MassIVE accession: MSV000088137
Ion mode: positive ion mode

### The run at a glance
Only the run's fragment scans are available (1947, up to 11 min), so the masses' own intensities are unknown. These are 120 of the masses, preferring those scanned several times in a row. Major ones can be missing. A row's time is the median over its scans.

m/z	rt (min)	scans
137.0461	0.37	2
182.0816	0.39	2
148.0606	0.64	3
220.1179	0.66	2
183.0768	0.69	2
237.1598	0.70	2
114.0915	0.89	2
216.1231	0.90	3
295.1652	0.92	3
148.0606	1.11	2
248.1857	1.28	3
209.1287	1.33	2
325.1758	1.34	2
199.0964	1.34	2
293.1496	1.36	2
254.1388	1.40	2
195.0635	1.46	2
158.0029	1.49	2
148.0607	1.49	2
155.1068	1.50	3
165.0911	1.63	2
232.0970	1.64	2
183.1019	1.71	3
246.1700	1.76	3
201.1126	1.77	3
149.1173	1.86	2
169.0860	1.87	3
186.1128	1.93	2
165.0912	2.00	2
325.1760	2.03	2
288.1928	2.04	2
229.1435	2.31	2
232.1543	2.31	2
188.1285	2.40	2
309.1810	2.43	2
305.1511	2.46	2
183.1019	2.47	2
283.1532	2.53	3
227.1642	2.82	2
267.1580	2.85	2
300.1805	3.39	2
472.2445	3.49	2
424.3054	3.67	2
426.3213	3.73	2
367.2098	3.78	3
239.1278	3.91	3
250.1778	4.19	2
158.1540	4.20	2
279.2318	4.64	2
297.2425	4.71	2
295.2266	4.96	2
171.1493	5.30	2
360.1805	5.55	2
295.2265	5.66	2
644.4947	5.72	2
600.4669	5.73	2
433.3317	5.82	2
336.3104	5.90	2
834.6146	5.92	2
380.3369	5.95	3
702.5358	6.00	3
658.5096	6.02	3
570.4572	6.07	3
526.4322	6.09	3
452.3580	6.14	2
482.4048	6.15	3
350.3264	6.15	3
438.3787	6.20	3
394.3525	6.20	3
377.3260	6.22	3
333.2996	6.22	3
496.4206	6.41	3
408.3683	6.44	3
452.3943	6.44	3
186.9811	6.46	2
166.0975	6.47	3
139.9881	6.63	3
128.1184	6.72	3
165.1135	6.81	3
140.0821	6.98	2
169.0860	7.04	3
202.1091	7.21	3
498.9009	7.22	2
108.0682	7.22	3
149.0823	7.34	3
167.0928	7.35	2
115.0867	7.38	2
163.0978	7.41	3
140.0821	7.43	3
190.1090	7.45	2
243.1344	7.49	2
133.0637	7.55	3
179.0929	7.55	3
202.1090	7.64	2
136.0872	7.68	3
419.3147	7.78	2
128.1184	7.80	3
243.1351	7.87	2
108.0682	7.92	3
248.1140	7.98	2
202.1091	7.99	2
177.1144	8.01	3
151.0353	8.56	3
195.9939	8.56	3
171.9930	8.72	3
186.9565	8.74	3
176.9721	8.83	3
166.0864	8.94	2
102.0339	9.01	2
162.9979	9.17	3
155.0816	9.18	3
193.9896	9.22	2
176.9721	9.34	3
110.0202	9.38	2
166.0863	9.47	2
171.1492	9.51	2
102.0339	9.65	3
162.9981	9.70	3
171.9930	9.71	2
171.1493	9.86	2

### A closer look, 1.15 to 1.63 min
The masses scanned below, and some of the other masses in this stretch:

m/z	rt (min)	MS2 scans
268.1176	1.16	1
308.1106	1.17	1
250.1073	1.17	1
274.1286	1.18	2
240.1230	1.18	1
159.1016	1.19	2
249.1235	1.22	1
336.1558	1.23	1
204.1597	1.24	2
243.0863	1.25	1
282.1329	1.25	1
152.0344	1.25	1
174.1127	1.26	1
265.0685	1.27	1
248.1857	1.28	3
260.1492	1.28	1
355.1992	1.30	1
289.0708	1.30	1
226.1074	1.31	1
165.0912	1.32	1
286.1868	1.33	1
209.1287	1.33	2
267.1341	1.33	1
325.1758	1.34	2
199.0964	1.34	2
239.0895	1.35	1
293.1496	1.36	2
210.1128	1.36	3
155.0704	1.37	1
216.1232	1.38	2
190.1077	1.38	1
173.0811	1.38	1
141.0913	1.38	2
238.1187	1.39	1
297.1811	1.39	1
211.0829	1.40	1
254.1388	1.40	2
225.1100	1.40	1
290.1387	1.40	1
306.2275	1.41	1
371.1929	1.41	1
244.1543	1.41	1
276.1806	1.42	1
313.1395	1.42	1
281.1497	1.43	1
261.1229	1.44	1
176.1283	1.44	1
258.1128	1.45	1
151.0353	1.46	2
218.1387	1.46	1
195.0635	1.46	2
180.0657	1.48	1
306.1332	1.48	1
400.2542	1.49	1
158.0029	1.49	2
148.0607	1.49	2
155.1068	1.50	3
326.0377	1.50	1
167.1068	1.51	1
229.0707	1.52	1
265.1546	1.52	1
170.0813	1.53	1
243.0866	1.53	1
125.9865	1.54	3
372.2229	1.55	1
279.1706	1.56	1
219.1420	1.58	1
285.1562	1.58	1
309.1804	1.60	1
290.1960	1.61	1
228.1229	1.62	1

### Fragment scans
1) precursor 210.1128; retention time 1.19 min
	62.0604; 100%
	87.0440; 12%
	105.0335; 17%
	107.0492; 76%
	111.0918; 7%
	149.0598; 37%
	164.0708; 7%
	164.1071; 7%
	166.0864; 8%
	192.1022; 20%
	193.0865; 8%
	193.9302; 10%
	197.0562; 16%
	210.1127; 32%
Ion formula C11H16NO3+; adduct and structure open.
Peak assignments:
210.1127 C11H16NO3+ (precursor)
193.0865 C11H13O3+ (loss of NH3)
192.1022 C11H14NO2+ (loss of H2O)
166.0864 C9H12NO2+ (loss of C2H4O)
164.1071 C10H14NO+ (loss of CH2O2)
164.0708 C9H10NO2+ (loss of C2H6O)
149.0598 C9H9O2+ (loss of C2H7NO)
107.0492 C7H7O+
105.0335 C7H5O+
87.0440 C4H7O2+
62.0604 C2H8NO+

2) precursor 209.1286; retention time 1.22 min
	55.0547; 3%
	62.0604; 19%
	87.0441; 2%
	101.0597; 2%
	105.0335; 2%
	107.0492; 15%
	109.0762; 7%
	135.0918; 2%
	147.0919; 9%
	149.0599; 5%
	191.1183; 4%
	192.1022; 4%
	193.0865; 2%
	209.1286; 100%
Ion formula C11H17N2O2+; adduct and structure open.
Peak assignments:
209.1286 C11H17N2O2+ (precursor)
192.1022 C11H14NO2+ (loss of NH3)
191.1183 C11H15N2O+ (loss of H2O)
149.0599 C9H9O2+ (loss of C2H8N2)
147.0919 C9H11N2+ (loss of C2H6O2)
135.0918 C8H11N2+ (loss of C3H6O2)
109.0762 C6H9N2+
107.0492 C7H7O+
105.0335 C7H5O+
101.0597 C5H9O2+
87.0441 C4H7O2+
62.0604 C2H8NO+
55.0547 C4H7+

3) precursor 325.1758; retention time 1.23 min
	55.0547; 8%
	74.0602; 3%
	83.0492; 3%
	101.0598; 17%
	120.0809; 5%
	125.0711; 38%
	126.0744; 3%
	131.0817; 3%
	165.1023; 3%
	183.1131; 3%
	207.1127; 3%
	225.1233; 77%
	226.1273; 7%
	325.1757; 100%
Best ion formula, uncertain: C16H25N2O5+. This scan alone may not settle the call.
Peak assignments:
325.1757 C16H25N2O5+ (precursor)
225.1233 C11H17N2O3+
165.1023 C9H13N2O+
131.0817 C5H11N2O2+
125.0711 C6H9N2O+
120.0809 C8H10N+
101.0598 C5H9O2+
83.0492 C5H7O+
55.0547 C4H7+

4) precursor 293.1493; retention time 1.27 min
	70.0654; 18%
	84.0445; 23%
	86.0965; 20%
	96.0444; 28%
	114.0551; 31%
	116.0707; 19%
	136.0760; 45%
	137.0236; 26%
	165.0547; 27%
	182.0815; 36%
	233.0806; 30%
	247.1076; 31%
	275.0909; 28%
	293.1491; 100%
Best ion formula, uncertain: C15H21N2O4+. This scan alone may not settle the call.
Peak assignments:
293.1491 C15H21N2O4+ (precursor)
247.1076 C13H15N2O3+ (loss of C2H6O)
233.0806 C13H13O4+ (loss of C2H8N2)
182.0815 C9H12NO3+
165.0547 C9H9O3+
137.0236 C7H5O3+
136.0760 C8H10NO+
116.0707 C5H10NO2+
114.0551 C5H8NO2+
96.0444 C5H6NO+
86.0965 C5H12N+
84.0445 C4H6NO+
70.0654 C4H8N+

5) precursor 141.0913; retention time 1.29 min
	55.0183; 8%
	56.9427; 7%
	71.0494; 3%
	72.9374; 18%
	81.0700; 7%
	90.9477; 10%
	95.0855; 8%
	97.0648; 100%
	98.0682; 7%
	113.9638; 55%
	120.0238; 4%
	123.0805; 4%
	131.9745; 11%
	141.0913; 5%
Ion formula C8H13O2+; adduct and structure open.
Peak assignments:
141.0913 C8H13O2+ (precursor)
97.0648 C6H9O+ (loss of C2H4O)
95.0855 C7H11+ (loss of CH2O2)
81.0700 C6H9+ (loss of C2H4O2)
55.0183 C3H3O+ (loss of C5H10O)
Chance of each structure for C8H12O2 [M+H]+:
ethenyl hex-2-enoate, C=COC(=O)C=CCCC, p=23%
6-ethenoxyhex-1-en-3-one, C=COCCCC(=O)C=C, p=7%
CCCC=CC(=O)CC=O (in silico), p=5%
5-oxooct-6-enal, CC=CC(=O)CCCC=O, p=4%
ethenyl 4-methylpent-2-enoate, C=COC(=O)C=CC(C)C, p=4%
not listed, p=57%

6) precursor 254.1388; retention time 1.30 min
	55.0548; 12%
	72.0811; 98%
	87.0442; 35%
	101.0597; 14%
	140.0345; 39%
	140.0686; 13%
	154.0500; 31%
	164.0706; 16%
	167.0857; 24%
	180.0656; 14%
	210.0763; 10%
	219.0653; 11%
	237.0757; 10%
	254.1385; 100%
Best ion formula, uncertain: C13H20NO4+.
Peak assignments:
254.1385 C13H20NO4+ (precursor)
210.0763 C10H12NO4+ (loss of C3H8)
180.0656 C9H10NO3+ (loss of C4H10O)
164.0706 C9H10NO2+ (loss of C4H10O2)
154.0500 C7H8NO3+
140.0345 C6H6NO3+
101.0597 C5H9O2+
87.0442 C4H7O2+
72.0811 C4H10N+
55.0548 C4H7+

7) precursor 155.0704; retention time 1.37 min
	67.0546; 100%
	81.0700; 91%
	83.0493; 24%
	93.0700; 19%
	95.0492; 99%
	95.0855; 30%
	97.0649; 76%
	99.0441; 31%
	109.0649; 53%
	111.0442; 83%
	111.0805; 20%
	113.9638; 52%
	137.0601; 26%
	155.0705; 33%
Ion formula C8H11O3+; adduct and structure open.
Peak assignments:
155.0705 C8H11O3+ (precursor)
137.0601 C8H9O2+ (loss of H2O)
111.0805 C7H11O+ (loss of CO2)
111.0442 C6H7O2+ (loss of C2H4O)
109.0649 C7H9O+ (loss of CH2O2)
99.0441 C5H7O2+ (loss of C3H4O)
97.0649 C6H9O+ (loss of C2H2O2)
95.0492 C6H7O+ (loss of C2H4O2)
93.0700 C7H9+ (loss of CH2O3)
83.0493 C5H7O+ (loss of C3H4O2)
81.0700 C6H9+ (loss of C2H2O3)
67.0546 C5H7+ (loss of C3H4O3)

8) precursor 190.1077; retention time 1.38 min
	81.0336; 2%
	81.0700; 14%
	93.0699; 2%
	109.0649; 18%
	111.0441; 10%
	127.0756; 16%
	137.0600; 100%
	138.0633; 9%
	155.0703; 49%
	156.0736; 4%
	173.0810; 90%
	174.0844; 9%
Likely formula C8H12O4 ([M+NH4]+, ion C8H16NO4+).
Peak assignments:
173.0810 C8H13O4+ (loss of NH3)
155.0703 C8H11O3+ (loss of H2O + NH3)
137.0600 C8H9O2+ (loss of 2 H2O + NH3)
127.0756 C7H11O2+ (loss of CH5NO2)
111.0441 C6H7O2+
109.0649 C7H9O+
81.0700 C6H9+

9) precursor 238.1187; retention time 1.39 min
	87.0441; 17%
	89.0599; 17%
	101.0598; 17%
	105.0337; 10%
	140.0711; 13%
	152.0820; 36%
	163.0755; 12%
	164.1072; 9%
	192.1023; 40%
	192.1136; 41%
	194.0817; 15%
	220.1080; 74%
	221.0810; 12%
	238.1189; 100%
Likely formula C11H15N3O3 ([M+H]+, ion C11H16N3O3+).
Peak assignments:
238.1189 C11H16N3O3+ (precursor)
220.1080 C11H14N3O2+ (loss of H2O)
194.0817 C10H12NO3+ (loss of CH4N2)
192.1136 C10H14N3O+ (loss of CH2O2)
164.1072 C10H14NO+ (loss of CH2N2O2)
163.0755 C10H11O2+ (loss of CH5N3O)
152.0820 C7H10N3O+ (loss of C4H6O2)
140.0711 C7H10NO2+ (loss of C4H6N2O)
105.0337 C7H5O+
101.0598 C5H9O2+
87.0441 C4H7O2+
Chance of each structure for C11H15N3O3 [M+H]+:
CC12CC3=CNC(=N)NC3(C)C(O)(CC1=O)O2, p=16%
CC=C(C)C(=O)NC(Cc1cnc[nH]1)C(=O)O, p=5%
O=C(NC(Cc1cnc[nH]1)C(=O)O)C1CCC1, p=4%
not listed, p=75%

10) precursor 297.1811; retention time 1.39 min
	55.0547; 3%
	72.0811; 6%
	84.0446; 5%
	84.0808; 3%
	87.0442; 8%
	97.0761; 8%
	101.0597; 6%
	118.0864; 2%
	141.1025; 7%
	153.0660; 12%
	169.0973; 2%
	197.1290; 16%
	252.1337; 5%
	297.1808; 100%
Ion formula C15H25N2O4+; adduct and structure open.
Peak assignments:
297.1808 C15H25N2O4+ (precursor)
197.1290 C10H17N2O2+
169.0973 C8H13N2O2+
153.0660 C7H9N2O2+
141.1025 C7H13N2O+
118.0864 C5H12NO2+
101.0597 C5H9O2+
97.0761 C5H9N2+
87.0442 C4H7O2+
84.0808 C5H10N+
84.0446 C4H6NO+
72.0811 C4H10N+
55.0547 C4H7+

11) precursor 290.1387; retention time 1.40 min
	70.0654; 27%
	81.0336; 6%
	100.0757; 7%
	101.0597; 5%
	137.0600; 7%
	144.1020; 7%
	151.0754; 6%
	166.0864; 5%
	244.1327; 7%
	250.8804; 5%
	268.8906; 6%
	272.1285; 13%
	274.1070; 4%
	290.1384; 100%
Likely formula C16H19NO4 ([M+H]+, ion C16H20NO4+).
Peak assignments:
290.1384 C16H20NO4+ (precursor)
274.1070 C15H16NO4+ (loss of CH4)
272.1285 C16H18NO3+ (loss of H2O)
244.1327 C15H18NO2+ (loss of CH2O2)
166.0864 C9H12NO2+
151.0754 C9H11O2+
144.1020 C7H14NO2+
137.0600 C8H9O2+
101.0597 C5H9O2+
100.0757 C5H10NO+
81.0336 C5H5O+
70.0654 C4H8N+
Chance of each structure:
Pseudolycorine, COc1cc2c(cc1O)C1C(O)C(O)C=C3CCN(C2)C31 as [M+H]+, p=16%
Vestitol, COc1ccc(C2COc3cc(O)ccc3C2)c(O)c1 as [M+NH4]+, p=5%
not listed, p=79%

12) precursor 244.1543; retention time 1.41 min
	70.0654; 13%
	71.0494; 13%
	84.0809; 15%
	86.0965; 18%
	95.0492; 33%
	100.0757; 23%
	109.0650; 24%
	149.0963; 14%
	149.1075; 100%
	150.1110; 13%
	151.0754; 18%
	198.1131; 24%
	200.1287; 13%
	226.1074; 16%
Best ion formula, uncertain: C12H22NO4+.
Peak assignments:
200.1287 C10H18NO3+ (loss of C2H4O)
198.1131 C10H16NO3+ (loss of C2H6O)
151.0754 C9H11O2+
149.0963 C10H13O+
109.0650 C7H9O+
100.0757 C5H10NO+
95.0492 C6H7O+
86.0965 C5H12N+
84.0809 C5H10N+
71.0494 C4H7O+
70.0654 C4H8N+

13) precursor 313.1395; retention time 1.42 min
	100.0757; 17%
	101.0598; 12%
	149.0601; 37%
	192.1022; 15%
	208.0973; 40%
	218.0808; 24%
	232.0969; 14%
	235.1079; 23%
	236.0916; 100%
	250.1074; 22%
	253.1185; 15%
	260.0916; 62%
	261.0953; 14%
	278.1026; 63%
Ion formula C14H21N2O6+; adduct and structure open.
Peak assignments:
278.1026 C14H16NO5+ (loss of H2O + NH3)
260.0916 C14H14NO4+ (loss of 2 H2O + NH3)
253.1185 C12H17N2O4+ (loss of C2H4O2)
250.1074 C13H16NO4+ (loss of CH5NO2)
236.0916 C12H14NO4+ (loss of C2H7NO2)
235.1079 C12H15N2O3+ (loss of C2H6O3)
232.0969 C13H14NO3+
218.0808 C12H12NO3+
208.0973 C11H14NO3+
192.1022 C11H14NO2+
149.0601 C9H9O2+
101.0598 C5H9O2+
100.0757 C5H10NO+

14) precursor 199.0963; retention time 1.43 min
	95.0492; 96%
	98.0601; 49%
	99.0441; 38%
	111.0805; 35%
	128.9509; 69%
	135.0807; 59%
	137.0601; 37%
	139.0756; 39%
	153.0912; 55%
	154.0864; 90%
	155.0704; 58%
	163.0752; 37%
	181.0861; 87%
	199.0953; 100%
Ion formula C10H15O4+; adduct and structure open.
Peak assignments:
199.0953 C10H15O4+ (precursor)
181.0861 C10H13O3+ (loss of H2O)
163.0752 C10H11O2+ (loss of 2 H2O)
155.0704 C8H11O3+ (loss of C2H4O)
153.0912 C9H13O2+ (loss of CH2O2)
139.0756 C8H11O2+ (loss of C2H4O2)
137.0601 C8H9O2+ (loss of C2H6O2)
135.0807 C9H11O+ (loss of CH2O2 + H2O)
111.0805 C7H11O+ (loss of C3H4O3)
99.0441 C5H7O2+
95.0492 C6H7O+

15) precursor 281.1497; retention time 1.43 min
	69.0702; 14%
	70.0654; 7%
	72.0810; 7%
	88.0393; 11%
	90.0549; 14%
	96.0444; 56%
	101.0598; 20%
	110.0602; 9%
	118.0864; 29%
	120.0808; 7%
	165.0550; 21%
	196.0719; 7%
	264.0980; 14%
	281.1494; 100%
Best ion formula, uncertain: C14H21N2O4+.
Peak assignments:
281.1494 C14H21N2O4+ (precursor)
165.0550 C9H9O3+
120.0808 C8H10N+
118.0864 C5H12NO2+
110.0602 C6H8NO+
101.0598 C5H9O2+
96.0444 C5H6NO+
90.0549 C3H8NO2+
88.0393 C3H6NO2+
72.0810 C4H10N+
70.0654 C4H8N+
69.0702 C5H9+
Chance of each structure for C14H20N2O4 [M+H]+:
2-(5-aminopentanoylamino)-3-(4-hydroxyphenyl)propanoic acid, NCCCCC(=O)NC(Cc1ccc(O)cc1)C(=O)O, p=17%
3-methyl-2-(4-pyridin-3-yloxybutanoylamino)butanoic acid, CC(C)C(NC(=O)CCCOc1cccnc1)C(=O)O, p=10%
Val-Tyr, CC(C)C(N)C(=O)NC(Cc1ccc(O)cc1)C(=O)O, p=5%
not listed, p=68%

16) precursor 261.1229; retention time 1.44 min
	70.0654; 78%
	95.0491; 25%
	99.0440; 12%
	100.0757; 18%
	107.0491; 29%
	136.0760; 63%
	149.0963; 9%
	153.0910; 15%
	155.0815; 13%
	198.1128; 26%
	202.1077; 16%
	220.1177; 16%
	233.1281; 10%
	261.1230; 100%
cyclo(tyrosyl-prolyl), O=C1NC(Cc2ccc(O)cc2)C(=O)N2CCCC12 or a close isomer (C14H16N2O3, [M+H]+). Class: Carboxylic acids and derivatives.
Peak assignments:
261.1230 C14H17N2O3+ (precursor)
233.1281 C13H17N2O2+ (loss of CO)
155.0815 C7H11N2O2+
153.0910 C9H13O2+
149.0963 C10H13O+
136.0760 C8H10NO+
107.0491 C7H7O+
100.0757 C5H10NO+
99.0440 C5H7O2+
95.0491 C6H7O+
70.0654 C4H8N+

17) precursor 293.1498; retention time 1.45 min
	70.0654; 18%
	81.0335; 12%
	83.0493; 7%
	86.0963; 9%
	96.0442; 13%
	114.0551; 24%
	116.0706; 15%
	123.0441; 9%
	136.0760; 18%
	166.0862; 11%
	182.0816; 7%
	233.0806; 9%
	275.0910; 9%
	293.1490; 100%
Best ion formula, uncertain: C15H21N2O4+.
Peak assignments:
293.1490 C15H21N2O4+ (precursor)
233.0806 C13H13O4+ (loss of C2H8N2)
182.0816 C9H12NO3+
166.0862 C9H12NO2+
136.0760 C8H10NO+
123.0441 C7H7O2+
116.0706 C5H10NO2+
114.0551 C5H8NO2+
96.0442 C5H6NO+
86.0963 C5H12N+
83.0493 C5H7O+
81.0335 C5H5O+
70.0654 C4H8N+

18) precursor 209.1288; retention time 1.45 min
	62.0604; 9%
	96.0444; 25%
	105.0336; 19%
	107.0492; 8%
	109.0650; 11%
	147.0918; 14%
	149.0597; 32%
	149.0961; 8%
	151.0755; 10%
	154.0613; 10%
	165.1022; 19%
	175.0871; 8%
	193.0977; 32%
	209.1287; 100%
Best ion formula, uncertain: C11H17N2O2+.
Peak assignments:
209.1287 C11H17N2O2+ (precursor)
193.0977 C10H13N2O2+ (loss of CH4)
175.0871 C10H11N2O+
165.1022 C9H13N2O+ (loss of C2H4O)
151.0755 C9H11O2+ (loss of C2H6N2)
149.0961 C10H13O+ (loss of CH4N2O)
149.0597 C9H9O2+ (loss of C2H8N2)
147.0918 C9H11N2+ (loss of C2H6O2)
109.0650 C7H9O+
107.0492 C7H7O+
105.0336 C7H5O+
96.0444 C5H6NO+
62.0604 C2H8NO+

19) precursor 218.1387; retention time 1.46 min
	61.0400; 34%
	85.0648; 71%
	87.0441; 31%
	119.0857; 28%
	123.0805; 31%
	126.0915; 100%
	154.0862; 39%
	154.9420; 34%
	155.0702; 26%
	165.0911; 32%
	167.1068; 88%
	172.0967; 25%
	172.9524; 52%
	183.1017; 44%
Ion formula C10H20NO4+; adduct and structure open.
Peak assignments:
183.1017 C10H15O3+ (loss of H2O + NH3)
172.0967 C8H14NO3+ (loss of C2H6O)
165.0911 C10H13O2+ (loss of 2 H2O + NH3)
155.0702 C8H11O3+
154.0862 C8H12NO2+
126.0915 C7H12NO+ (loss of C3H8O3)
123.0805 C8H11O+
119.0857 C9H11+
87.0441 C4H7O2+
85.0648 C5H9O+

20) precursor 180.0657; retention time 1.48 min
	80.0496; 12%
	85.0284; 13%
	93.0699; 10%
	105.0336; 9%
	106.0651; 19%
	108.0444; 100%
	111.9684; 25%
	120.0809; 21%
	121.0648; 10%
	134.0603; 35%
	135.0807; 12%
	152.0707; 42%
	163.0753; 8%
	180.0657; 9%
Ion formula C9H10NO3+; adduct and structure open.
Peak assignments:
180.0657 C9H10NO3+ (precursor)
152.0707 C8H10NO2+ (loss of CO)
134.0603 C8H8NO+ (loss of CH2O2)
121.0648 C8H9O+ (loss of CHNO2)
108.0444 C6H6NO+ (loss of C3H4O2)
106.0651 C7H8N+ (loss of C2H2O3)
105.0336 C7H5O+ (loss of C2H5NO2)
93.0699 C7H9+ (loss of C2HNO3)
85.0284 C4H5O2+ (loss of C5H5NO)
80.0496 C5H6N+
Chance of each structure:
2-[2-formyl-5-(hydroxymethyl)pyrrol-1-yl]propanoic acid, CC(C(=O)O)n1c(C=O)ccc1CO as [M+H-H2O]+ (in silico), p=9%
CC1C(=O)OCc2ccc(C=O)n21 as [M+H]+, p=8%
not listed, p=83%

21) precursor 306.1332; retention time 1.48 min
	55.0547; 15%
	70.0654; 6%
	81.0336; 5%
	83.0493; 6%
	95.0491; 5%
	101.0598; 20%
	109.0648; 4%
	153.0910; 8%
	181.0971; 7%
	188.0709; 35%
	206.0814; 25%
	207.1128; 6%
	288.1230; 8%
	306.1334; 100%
Best ion formula, uncertain: C16H20NO5+.
Peak assignments:
306.1334 C16H20NO5+ (precursor)
288.1230 C16H18NO4+ (loss of H2O)
206.0814 C11H12NO3+
188.0709 C11H10NO2+
153.0910 C9H13O2+
109.0648 C7H9O+
101.0598 C5H9O2+
95.0491 C6H7O+
83.0493 C5H7O+
81.0336 C5H5O+
70.0654 C4H8N+
55.0547 C4H7+

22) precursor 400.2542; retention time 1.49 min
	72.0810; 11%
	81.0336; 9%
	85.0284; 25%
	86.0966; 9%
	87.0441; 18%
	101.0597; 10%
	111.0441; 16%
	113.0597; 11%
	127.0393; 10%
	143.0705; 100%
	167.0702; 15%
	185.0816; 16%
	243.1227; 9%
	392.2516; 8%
Best ion formula, uncertain: C17H38NO9+.
Peak assignments:
185.0816 C9H13O4+
167.0702 C9H11O3+
143.0705 C7H11O3+
127.0393 C6H7O3+
113.0597 C6H9O2+
111.0441 C6H7O2+
101.0597 C5H9O2+
87.0441 C4H7O2+
85.0284 C4H5O2+
81.0336 C5H5O+

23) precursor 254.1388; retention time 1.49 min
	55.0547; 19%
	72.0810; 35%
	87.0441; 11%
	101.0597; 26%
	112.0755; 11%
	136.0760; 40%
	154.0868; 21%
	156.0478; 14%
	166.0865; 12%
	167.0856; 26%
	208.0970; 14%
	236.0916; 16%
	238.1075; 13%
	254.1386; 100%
Likely formula C13H19NO4 ([M+H]+, ion C13H20NO4+).
Peak assignments:
254.1386 C13H20NO4+ (precursor)
238.1075 C12H16NO4+ (loss of CH4)
208.0970 C11H14NO3+ (loss of C2H6O)
166.0865 C9H12NO2+ (loss of C4H8O2)
154.0868 C8H12NO2+
136.0760 C8H10NO+
112.0755 C6H10NO+
101.0597 C5H9O2+
87.0441 C4H7O2+
72.0810 C4H10N+
55.0547 C4H7+
Chance of each structure for C13H19NO4 [M+H]+:
9-Angeloylretronecine N-oxide, CC=C(C)C(=O)OCC1=CC[N+]2([O-])CCC(O)C12, p=31%
4-(3,5-dimethoxyanilino)pentanoic acid, COc1cc(NC(C)CCC(=O)O)cc(OC)c1, p=4%
CC(C)=CC(=O)OCC1=CC[N+]2([O-])CCC(O)C12, p=4%
not listed, p=61%

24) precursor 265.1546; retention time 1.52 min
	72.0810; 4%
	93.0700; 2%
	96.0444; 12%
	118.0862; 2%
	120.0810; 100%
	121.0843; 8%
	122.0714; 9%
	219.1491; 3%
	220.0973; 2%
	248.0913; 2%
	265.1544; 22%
Tentative: Phenylalanylvaline (C14H20N2O3, [M+H]+), N(C(=O)C(N)Cc1ccccc1)C(C(=O)O)C(C)C, or a close isomer.
Peak assignments:
265.1544 C14H21N2O3+ (precursor)
219.1491 C13H19N2O+ (loss of CH2O2)
120.0810 C8H10N+
118.0862 C5H12NO2+
72.0810 C4H10N+

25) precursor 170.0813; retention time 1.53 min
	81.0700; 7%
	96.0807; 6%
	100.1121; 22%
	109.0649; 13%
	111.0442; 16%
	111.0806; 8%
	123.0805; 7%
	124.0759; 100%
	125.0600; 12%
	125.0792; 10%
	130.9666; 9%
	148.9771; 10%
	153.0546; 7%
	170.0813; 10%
Ion formula C8H12NO3+; adduct and structure open.
Peak assignments:
170.0813 C8H12NO3+ (precursor)
153.0546 C8H9O3+ (loss of NH3)
125.0600 C7H9O2+ (loss of CH3NO)
124.0759 C7H10NO+ (loss of CH2O2)
111.0806 C7H11O+ (loss of CHNO2)
111.0442 C6H7O2+ (loss of C2H5NO)
109.0649 C7H9O+ (loss of CH3NO2)
96.0807 C6H10N+ (loss of C2H2O3)
81.0700 C6H9+ (loss of C2H3NO3)

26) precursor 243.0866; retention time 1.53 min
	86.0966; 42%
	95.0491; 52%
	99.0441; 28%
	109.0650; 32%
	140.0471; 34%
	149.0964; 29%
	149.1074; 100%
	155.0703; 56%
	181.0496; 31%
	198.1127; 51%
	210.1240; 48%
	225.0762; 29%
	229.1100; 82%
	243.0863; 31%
Losses from the precursor: H2O to 225.0762. By mass alone: 155.0703 C8H11O3+, 109.0650 C7H9O+, 99.0441 C5H7O2+, 95.0491 C6H7O+.

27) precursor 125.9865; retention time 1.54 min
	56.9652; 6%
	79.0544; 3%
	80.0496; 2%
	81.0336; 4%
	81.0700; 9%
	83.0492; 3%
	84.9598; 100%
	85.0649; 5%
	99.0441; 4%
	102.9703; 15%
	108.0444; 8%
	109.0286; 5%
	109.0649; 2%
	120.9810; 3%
Probably not a sample metabolite as such: calcium adduct ion, CaC3H4NO2+.

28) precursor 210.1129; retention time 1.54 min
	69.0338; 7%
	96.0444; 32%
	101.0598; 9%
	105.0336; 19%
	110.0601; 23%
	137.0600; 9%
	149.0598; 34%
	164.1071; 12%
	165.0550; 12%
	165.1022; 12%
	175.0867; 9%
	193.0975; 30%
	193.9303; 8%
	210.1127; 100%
Ion formula C11H16NO3+; adduct and structure open.
Peak assignments:
210.1127 C11H16NO3+ (precursor)
165.0550 C9H9O3+ (loss of C2H7N)
164.1071 C10H14NO+ (loss of CH2O2)
149.0598 C9H9O2+ (loss of C2H7NO)
137.0600 C8H9O2+ (loss of C3H7NO)
110.0601 C6H8NO+
105.0336 C7H5O+
101.0598 C5H9O2+
96.0444 C5H6NO+
69.0338 C4H5O+

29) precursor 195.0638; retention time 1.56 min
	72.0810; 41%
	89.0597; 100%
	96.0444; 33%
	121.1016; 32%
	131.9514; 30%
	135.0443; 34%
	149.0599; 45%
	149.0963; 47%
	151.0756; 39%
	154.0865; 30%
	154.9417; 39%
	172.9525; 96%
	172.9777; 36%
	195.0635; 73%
By mass alone: 89.0597 C4H9O2+. Often a marker: 89.0597 (polyethylene glycol unit); isomers are possible.

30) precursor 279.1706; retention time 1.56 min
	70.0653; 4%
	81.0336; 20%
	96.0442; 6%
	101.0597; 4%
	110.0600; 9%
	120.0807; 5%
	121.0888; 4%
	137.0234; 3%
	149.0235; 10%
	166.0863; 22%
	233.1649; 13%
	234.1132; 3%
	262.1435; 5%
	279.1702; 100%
Likely formula C15H22N2O3 ([M+H]+, ion C15H23N2O3+).
Peak assignments:
279.1702 C15H23N2O3+ (precursor)
262.1435 C15H20NO3+ (loss of NH3)
234.1132 C13H16NO3+ (loss of C2H7N)
233.1649 C14H21N2O+ (loss of CH2O2)
166.0863 C9H12NO2+
149.0235 C8H5O3+
137.0234 C7H5O3+
121.0888 C8H11N+•
120.0807 C8H10N+
110.0600 C6H8NO+
101.0597 C5H9O2+
96.0442 C5H6NO+
81.0336 C5H5O+
70.0653 C4H8N+

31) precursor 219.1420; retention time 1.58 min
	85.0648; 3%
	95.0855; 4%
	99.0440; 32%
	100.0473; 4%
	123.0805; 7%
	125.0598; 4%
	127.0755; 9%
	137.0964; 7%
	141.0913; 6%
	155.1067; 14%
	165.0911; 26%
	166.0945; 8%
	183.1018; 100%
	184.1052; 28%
Likely formula C10H16O4 ([M+NH4]+, ion C10H20NO4+). The selected precursor is its M+1 isotope peak.

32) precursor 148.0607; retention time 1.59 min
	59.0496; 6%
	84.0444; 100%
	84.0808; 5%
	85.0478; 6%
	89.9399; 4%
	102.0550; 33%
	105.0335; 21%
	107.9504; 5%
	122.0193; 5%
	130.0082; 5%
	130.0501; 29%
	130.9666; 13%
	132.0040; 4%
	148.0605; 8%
C5H9NO4, seen as [M+H]+; assigned to glutamic acid, NC(CCC(=O)O)C(=O)O. Class: Carboxylic acids and derivatives.
Peak assignments:
148.0605 C5H10NO4+ (precursor)
130.0501 C5H8NO3+ (loss of H2O)
102.0550 C4H8NO2+ (loss of CH2O2)
84.0444 C4H6NO+ (loss of CH2O2 + H2O)
59.0496 C3H7O+ (loss of C2H3NO3)
Chance of each structure for C5H9NO4 [M+H]+:
glutamic acid, NC(CCC(=O)O)C(=O)O, p=92%
not listed, p=8%

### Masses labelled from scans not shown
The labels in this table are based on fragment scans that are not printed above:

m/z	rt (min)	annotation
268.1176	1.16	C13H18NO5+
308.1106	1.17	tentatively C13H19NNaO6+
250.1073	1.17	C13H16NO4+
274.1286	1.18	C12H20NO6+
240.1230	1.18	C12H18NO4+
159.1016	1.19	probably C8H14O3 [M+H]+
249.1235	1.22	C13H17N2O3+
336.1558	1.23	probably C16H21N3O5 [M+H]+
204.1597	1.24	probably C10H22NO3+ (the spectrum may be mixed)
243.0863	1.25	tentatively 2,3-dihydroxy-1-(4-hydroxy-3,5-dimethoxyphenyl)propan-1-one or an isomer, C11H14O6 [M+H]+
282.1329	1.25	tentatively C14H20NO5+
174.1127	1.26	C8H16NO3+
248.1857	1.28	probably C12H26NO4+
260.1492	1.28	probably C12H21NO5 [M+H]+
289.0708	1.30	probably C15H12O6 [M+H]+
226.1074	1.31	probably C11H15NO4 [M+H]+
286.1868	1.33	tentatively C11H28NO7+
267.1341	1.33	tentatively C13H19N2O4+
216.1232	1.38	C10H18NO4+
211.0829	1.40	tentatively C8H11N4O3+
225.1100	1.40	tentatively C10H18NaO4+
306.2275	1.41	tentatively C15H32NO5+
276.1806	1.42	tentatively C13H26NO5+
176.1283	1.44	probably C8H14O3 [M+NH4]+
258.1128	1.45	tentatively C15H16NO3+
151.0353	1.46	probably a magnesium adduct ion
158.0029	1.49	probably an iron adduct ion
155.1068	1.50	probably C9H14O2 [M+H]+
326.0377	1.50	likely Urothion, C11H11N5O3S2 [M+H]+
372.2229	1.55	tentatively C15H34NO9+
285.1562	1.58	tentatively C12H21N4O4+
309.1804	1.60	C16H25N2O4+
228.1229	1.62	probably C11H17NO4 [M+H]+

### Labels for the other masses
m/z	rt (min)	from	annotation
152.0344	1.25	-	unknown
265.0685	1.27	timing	probably [M+Na]+ of the molecule that gives 243.0863 (C11H14O6)
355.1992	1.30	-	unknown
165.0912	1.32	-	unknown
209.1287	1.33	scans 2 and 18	C11H17N2O2+
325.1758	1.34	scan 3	tentatively C16H25N2O5+
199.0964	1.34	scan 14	C10H15O4+
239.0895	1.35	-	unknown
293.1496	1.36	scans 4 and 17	tentatively C15H21N2O4+
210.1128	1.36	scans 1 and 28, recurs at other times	C11H16NO3+ (perhaps background, or a peak's tail)
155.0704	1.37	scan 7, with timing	probably [M+H-H2O]+ of the molecule that gives 190.1077 (C8H12O4)
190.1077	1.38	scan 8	probably C8H12O4 [M+NH4]+
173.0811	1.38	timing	probably [M+H]+ of the molecule that gives 190.1077 (C8H12O4)
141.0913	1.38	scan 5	C8H13O2+
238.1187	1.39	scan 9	probably C11H15N3O3 [M+H]+
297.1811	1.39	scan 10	C15H25N2O4+
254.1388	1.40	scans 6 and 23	probably C13H19NO4 [M+H]+
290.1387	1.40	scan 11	probably C16H19NO4 [M+H]+
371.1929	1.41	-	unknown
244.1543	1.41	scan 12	tentatively C12H22NO4+
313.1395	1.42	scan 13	C14H21N2O6+
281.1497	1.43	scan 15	tentatively C14H21N2O4+
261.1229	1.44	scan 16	cyclo(tyrosyl-prolyl) or an isomer, C14H16N2O3 [M+H]+
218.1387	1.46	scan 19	C10H20NO4+
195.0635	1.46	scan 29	unknown
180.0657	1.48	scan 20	C9H10NO3+
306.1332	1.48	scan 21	tentatively C16H20NO5+
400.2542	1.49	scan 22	tentatively C17H38NO9+
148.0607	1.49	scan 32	glutamic acid, C5H9NO4 [M+H]+
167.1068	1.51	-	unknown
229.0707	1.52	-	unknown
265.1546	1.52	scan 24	tentatively Phenylalanylvaline or an isomer, C14H20N2O3 [M+H]+
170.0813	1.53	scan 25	C8H12NO3+
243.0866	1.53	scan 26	unknown
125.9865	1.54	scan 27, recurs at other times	probably a calcium adduct ion (perhaps background, or a peak's tail)
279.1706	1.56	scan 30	probably C15H22N2O3 [M+H]+
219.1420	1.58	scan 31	perhaps an isotope peak of C10H20NO4+
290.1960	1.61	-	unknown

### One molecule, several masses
- At 1.25 min, 2 masses probably come from one molecule, tentatively 2,3-dihydroxy-1-(4-hydroxy-3,5-dimethoxyphenyl)propan-1-one or an isomer (C11H14O6): 243.0863 [M+H]+ and 265.0685 [M+Na]+.
- At 1.38 min, 3 masses probably come from one molecule, C8H12O4: 190.1077 [M+NH4]+, 173.0811 [M+H]+ and 155.0704 [M+H-H2O]+.